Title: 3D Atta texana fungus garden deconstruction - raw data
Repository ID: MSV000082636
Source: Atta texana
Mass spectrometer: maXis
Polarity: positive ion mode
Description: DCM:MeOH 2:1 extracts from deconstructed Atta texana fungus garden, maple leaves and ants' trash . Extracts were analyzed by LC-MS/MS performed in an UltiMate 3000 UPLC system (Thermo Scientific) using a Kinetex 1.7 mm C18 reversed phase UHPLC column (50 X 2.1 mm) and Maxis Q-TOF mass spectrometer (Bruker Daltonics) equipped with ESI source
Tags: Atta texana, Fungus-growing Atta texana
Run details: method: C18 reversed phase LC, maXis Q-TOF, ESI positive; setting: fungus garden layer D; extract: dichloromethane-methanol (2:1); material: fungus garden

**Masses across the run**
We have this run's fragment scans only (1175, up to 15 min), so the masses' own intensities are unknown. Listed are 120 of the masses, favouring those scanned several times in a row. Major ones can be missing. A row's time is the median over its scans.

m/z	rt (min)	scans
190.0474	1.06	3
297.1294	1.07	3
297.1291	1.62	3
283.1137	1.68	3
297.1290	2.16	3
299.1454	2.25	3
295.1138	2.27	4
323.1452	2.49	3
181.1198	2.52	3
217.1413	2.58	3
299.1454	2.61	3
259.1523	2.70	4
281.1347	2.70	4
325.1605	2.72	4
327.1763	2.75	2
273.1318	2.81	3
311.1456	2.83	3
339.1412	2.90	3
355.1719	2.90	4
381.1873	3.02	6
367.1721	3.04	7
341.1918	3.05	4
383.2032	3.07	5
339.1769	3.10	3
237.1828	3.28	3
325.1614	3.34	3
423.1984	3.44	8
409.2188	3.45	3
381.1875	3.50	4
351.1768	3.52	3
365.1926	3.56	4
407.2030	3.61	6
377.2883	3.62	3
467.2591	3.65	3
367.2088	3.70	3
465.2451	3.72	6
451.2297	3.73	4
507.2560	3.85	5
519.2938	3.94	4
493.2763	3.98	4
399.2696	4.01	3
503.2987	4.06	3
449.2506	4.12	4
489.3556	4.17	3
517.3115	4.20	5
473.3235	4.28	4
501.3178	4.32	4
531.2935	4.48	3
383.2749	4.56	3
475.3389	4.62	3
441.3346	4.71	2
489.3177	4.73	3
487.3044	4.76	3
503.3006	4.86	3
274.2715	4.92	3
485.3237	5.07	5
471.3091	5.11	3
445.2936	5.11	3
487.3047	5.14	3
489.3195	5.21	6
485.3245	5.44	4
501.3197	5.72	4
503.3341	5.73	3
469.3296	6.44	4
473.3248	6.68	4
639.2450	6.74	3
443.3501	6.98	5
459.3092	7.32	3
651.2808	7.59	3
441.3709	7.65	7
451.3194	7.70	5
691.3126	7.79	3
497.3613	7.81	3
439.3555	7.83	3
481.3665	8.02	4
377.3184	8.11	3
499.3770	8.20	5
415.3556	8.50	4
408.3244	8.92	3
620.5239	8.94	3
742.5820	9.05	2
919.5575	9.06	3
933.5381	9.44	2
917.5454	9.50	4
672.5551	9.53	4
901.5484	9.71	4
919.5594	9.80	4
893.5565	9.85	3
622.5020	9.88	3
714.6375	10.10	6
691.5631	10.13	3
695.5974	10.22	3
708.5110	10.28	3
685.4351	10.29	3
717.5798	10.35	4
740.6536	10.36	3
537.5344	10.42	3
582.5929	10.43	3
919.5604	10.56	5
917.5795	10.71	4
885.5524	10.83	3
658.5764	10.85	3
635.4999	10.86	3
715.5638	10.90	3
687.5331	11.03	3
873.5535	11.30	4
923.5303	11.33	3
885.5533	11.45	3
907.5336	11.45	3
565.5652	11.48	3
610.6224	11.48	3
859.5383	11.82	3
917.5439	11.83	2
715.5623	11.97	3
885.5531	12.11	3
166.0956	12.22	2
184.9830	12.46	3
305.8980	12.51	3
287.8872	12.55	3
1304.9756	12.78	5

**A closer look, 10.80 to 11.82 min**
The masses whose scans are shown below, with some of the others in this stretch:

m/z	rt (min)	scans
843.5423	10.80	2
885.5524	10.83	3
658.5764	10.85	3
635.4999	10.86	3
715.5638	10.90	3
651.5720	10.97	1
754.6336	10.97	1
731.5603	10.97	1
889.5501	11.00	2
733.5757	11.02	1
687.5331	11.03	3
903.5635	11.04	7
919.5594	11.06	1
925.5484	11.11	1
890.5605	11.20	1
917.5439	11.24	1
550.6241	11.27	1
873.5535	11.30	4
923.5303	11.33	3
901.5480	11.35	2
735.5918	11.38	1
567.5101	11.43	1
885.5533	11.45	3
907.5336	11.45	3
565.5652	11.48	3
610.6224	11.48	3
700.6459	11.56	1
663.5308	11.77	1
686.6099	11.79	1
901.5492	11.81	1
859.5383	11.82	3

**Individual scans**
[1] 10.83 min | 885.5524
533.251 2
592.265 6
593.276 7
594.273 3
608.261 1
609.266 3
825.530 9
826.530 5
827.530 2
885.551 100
Ion formula probably C55H73N4O6+. Class: Tetrapyrroles and derivatives. This scan alone may not settle the call.
Fragment ions:
885.551 C55H73N4O6+ precursor
826.530 C54H70N2O5+•
825.530 C53H69N4O4+ (loss of C2H4O2)
608.261 C35H36N4O6+•
593.276 C35H37N4O5+
592.265 C35H36N4O5+•
533.251 C30H35N3O6+•

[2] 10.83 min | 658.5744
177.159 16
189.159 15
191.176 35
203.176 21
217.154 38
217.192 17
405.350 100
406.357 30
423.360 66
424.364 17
Ion formula probably C42H76NO4+. This scan alone may not settle the call. Some main peaks are unassigned, so the spectrum may be mixed.

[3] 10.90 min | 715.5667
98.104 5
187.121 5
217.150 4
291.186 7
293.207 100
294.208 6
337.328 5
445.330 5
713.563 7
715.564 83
Ion formula probably C46H76NaO4+. This scan alone may not settle the call.
Fragment ions:
715.564 C46H76NaO4+ precursor
293.207 C16H30NaO3+

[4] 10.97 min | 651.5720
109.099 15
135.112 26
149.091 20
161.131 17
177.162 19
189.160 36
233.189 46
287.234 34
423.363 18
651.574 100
Small ions: 135.112 C5H15N2O2+. No formula scored well. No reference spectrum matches.

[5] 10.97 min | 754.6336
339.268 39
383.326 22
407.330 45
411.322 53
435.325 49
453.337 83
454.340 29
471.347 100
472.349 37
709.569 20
Ion C48H84NO5+, likely [M+NH4]+ of C48H80O5; structure open.

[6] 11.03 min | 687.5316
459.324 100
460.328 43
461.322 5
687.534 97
Ion C44H72NaO4+, likely [M+Na]+ of C44H72O4; structure open. This ion alone may not settle the call.
Fragment ions:
687.534 C44H72NaO4+ precursor
459.324 C30H44NaO2+

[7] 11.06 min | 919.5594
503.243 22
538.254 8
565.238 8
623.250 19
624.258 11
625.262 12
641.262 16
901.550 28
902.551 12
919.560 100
Ion C55H75N4O8+, likely [M+H]+ of C55H74N4O8; structure open. This scan alone may not settle the call.
Candidates for C55H74N4O8 [M+H]+, with the chance of each:
C=CC1=C(C)C2=NC1=CC1=NC(=C(CC)C1=CO)C=C1N=C(C(C(=O)O)=C1C)C(C(O)(O)C(C)=O)=C1NC(=C2)C(C)C1CCC(=O)OCC=C(C)CCCC(C)CCCC(C)CCCC(C)C 22%
CCc1c(C=O)c2cc3[nH]c(cc4nc(c5c6nc(cc1[nH]2)C(C)=C6C(=O)C5C(=O)OC)C(CCC(=O)OCC=C(C)CCCC(C)CCCC(C)CCCC(C)C)C4C)c(C)c3C(O)CO (in silico) 3%
something else 75%
Fragment ions:
919.560 C55H75N4O8+ precursor
901.550 C55H73N4O7+ (loss of H2O)
641.262 C35H37N4O8+
625.262 C35H37N4O7+
624.258 C37H38NO8+
623.250 C35H35N4O7+
538.254 C29H36N3O7+

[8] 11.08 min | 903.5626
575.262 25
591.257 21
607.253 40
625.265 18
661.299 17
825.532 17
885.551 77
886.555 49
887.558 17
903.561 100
Ion C55H75N4O7+, likely [M+H]+ of C55H74N4O7; structure open. Class: Tetrapyrroles and derivatives.
Candidates for C55H74N4O7 [M+H]+, with the chance of each:
C=Cc1c(C)c2cc3nc(c4c5nc(cc6[nH]c(cc1[nH]2)c(C)c6CC)C(C)=C5C(=O)OC4(O)C(=O)OC)C(CCC(=O)OCC=C(C)CCCC(C)CCCC(C)CCCC(C)C)C3C 18%
C=Cc1c(C)c2cc3nc(c4c5[nH]c(cc6nc(cc1[nH]2)C(CO)=C6CC)c(C)c5C(=O)C4(O)C(=O)OC)C(CCC(=O)OCC=C(C)CCCC(C)CCCC(C)CCCC(C)C)C3C (in silico) 3%
something else 79%
Fragment ions:
903.561 C55H75N4O7+ precursor
886.555 C55H74N4O6+•
885.551 C55H73N4O6+ (loss of H2O)
825.532 C53H69N4O4+ (loss of C2H6O3)
661.299 C39H41N4O6+
625.265 C35H37N4O7+
607.253 C35H35N4O6+
591.257 C35H35N4O5+

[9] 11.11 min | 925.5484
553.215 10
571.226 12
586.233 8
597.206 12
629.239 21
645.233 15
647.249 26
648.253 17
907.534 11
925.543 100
Ion C55H74N4NaO7+, likely [M+Na]+ of C55H74N4O7; structure open. Class: Tetrapyrroles and derivatives. This ion alone may not settle the call.
Fragment ions:
925.543 C55H74N4NaO7+ precursor
907.534 C55H72N4NaO6+ (loss of H2O)
648.253 C35H37N4NaO7+•
645.233 C35H34N4NaO7+
629.239 C35H34N4NaO6+
571.226 C30H34N3NaO7+•
553.215 C30H32N3NaO6+•

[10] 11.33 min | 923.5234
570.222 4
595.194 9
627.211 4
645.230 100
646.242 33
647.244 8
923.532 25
Ion C55H72N4NaO7+, likely [M+Na]+ of C55H72N4O7; structure open. This scan alone may not settle the call.
Fragment ions:
923.532 C55H72N4NaO7+ precursor
645.230 C35H34N4NaO7+
627.211 C36H32N2NaO7+
595.194 C34H28N4NaO5+

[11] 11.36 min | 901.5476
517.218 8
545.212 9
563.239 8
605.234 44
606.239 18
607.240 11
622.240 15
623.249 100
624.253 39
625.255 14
Elutes with scan 10, and together they fit one molecule, C55H72N4O7, as [M+Na]+ there and [M+H]+ here. [M+H]+ of C55H72N4O7; a weak lead is C=CC1=C(C)C2=NC1=CC1=NC(=C(CC)C1=CO)C=c1[nH]c3c(c1C)C(=O)C(O)(C(=O)OC)C=3C1=NC(=C2)C(C)C1CCC(=O)OCC=C(C)CCCC(C)CCCC(C)CCCC(C)C or something close to it.
Fragment ions:
623.249 C35H35N4O7+
622.240 C35H34N4O7+•

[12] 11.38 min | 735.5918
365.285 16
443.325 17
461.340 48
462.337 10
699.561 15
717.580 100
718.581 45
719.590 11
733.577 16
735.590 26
Ion formula probably C48H79O5+.
Fragment ions:
735.590 C48H79O5+ precursor
717.580 C48H77O4+ (loss of H2O)
461.340 C32H45O2+
365.285 C26H37O+

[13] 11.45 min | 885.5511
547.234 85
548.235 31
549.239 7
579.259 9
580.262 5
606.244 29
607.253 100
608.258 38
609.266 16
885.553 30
Ion C55H73N4O6+, likely [M+H]+ of C55H72N4O6; structure open. Class: Tetrapyrroles and derivatives.
Fragment ions:
885.553 C55H73N4O6+ precursor
607.253 C35H35N4O6+
606.244 C35H34N4O6+•
579.259 C34H35N4O5+
547.234 C33H31N4O4+

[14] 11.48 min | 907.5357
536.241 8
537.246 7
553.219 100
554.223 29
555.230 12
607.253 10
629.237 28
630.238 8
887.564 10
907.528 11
Appears at about the same time as scan 13, and together they fit one molecule, C55H72N4O6, as [M+H]+ there and [M+Na]+ here. The ion is then C55H72N4NaO6+.
Candidates for C55H72N4O6 [M+Na]+, with the chance of each:
Pheophytin-b, C=Cc1c(C)c2cc3nc(c4c5[nH]c(cc6nc(cc1[nH]2)C(C=O)=C6CC)c(C)c5C(=O)C4C(=O)OC)C(CCC(=O)OCC=C(C)CCCC(C)CCCC(C)CCCC(C)C)C3C 23%
C=CC1=C(C)C2=NC1=CC1=NC(=CC3=NC4=C(C5=NC(=C2)C(C)C5CC(O)C(=O)OCC=C(C)CCCC(C)CCCC(C)CCCC(C)C)C(C(=O)OC)C(=O)C4=C3C)C(CC)=C1C 4%
something else 73%
Fragment ions:
907.528 C55H72N4NaO6+ precursor
555.230 C36H31N2O4+
553.219 C33H30N4NaO3+

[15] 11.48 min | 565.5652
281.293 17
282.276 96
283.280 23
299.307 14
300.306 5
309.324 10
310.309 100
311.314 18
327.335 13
The ion is C36H73N2O2+. This scan alone may not settle the call.

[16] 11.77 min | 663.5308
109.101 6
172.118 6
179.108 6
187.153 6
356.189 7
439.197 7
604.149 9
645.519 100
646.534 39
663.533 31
Reads as inorganic or metal-containing ion. This scan alone may not settle the call.

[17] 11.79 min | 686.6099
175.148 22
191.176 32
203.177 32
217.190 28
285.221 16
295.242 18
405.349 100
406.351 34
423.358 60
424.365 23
The ion is C44H80NO4+. This scan alone may not settle the call. Some main peaks are unassigned, so the spectrum may be mixed.

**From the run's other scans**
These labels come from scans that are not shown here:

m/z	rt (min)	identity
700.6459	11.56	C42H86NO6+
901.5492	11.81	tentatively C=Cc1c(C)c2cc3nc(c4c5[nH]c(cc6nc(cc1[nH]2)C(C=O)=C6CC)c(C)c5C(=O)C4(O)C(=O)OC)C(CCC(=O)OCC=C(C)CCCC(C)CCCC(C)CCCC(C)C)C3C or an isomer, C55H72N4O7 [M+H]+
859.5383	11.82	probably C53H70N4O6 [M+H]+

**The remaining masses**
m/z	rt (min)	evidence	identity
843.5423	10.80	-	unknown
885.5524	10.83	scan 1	tentatively C55H73N4O6+
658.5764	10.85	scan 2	tentatively C42H76NO4+ (the spectrum may be mixed)
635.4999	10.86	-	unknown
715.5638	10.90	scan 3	tentatively C46H76NaO4+
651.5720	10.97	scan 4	unknown
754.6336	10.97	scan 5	probably C48H80O5 [M+NH4]+
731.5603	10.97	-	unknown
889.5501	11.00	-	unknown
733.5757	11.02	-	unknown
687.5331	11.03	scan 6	probably C44H72O4 [M+Na]+
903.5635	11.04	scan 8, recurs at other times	probably C55H74N4O7 [M+H]+ (perhaps background, or a peak's tail)
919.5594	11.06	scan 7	probably C55H74N4O8 [M+H]+
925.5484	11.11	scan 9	probably C55H74N4O7 [M+Na]+
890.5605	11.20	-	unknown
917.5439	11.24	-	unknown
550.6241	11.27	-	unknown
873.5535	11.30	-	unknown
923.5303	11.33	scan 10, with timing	probably [M+Na]+ of the molecule that gives 901.5480 (C55H72N4O7)
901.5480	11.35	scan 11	tentatively C=CC1=C(C)C2=NC1=CC1=NC(=C(CC)C1=CO)C=c1[nH]c3c(c1C)C(=O)C(O)(C(=O)OC)C=3C1=NC(=C2)C(C)C1CCC(=O)OCC=C(C)CCCC(C)CCCC(C)CCCC(C)C or an isomer, C55H72N4O7 [M+H]+
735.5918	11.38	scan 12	tentatively C48H79O5+
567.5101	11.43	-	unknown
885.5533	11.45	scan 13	probably C55H72N4O6 [M+H]+
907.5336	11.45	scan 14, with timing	probably [M+Na]+ of the molecule that gives 885.5533 (C55H72N4O6)
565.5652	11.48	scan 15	probably C36H73N2O2+
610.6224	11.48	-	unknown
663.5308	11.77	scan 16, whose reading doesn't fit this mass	unknown
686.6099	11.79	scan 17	probably C44H80NO4+ (the spectrum may be mixed)

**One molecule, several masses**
- At 11.35 min, 2 masses probably come from one molecule, tentatively C=CC1=C(C)C2=NC1=CC1=NC(=C(CC)C1=CO)C=c1[nH]c3c(c1C)C(=O)C(O)(C(=O)OC)C=3C1=NC(=C2)C(C)C1CCC(=O)OCC=C(C)CCCC(C)CCCC(C)CCCC(C)C or an isomer (C55H72N4O7): 901.5480 [M+H]+ and 923.5303 [M+Na]+.
- At 11.45 min, 2 masses probably come from one molecule, C55H72N4O6: 885.5533 [M+H]+ and 907.5336 [M+Na]+.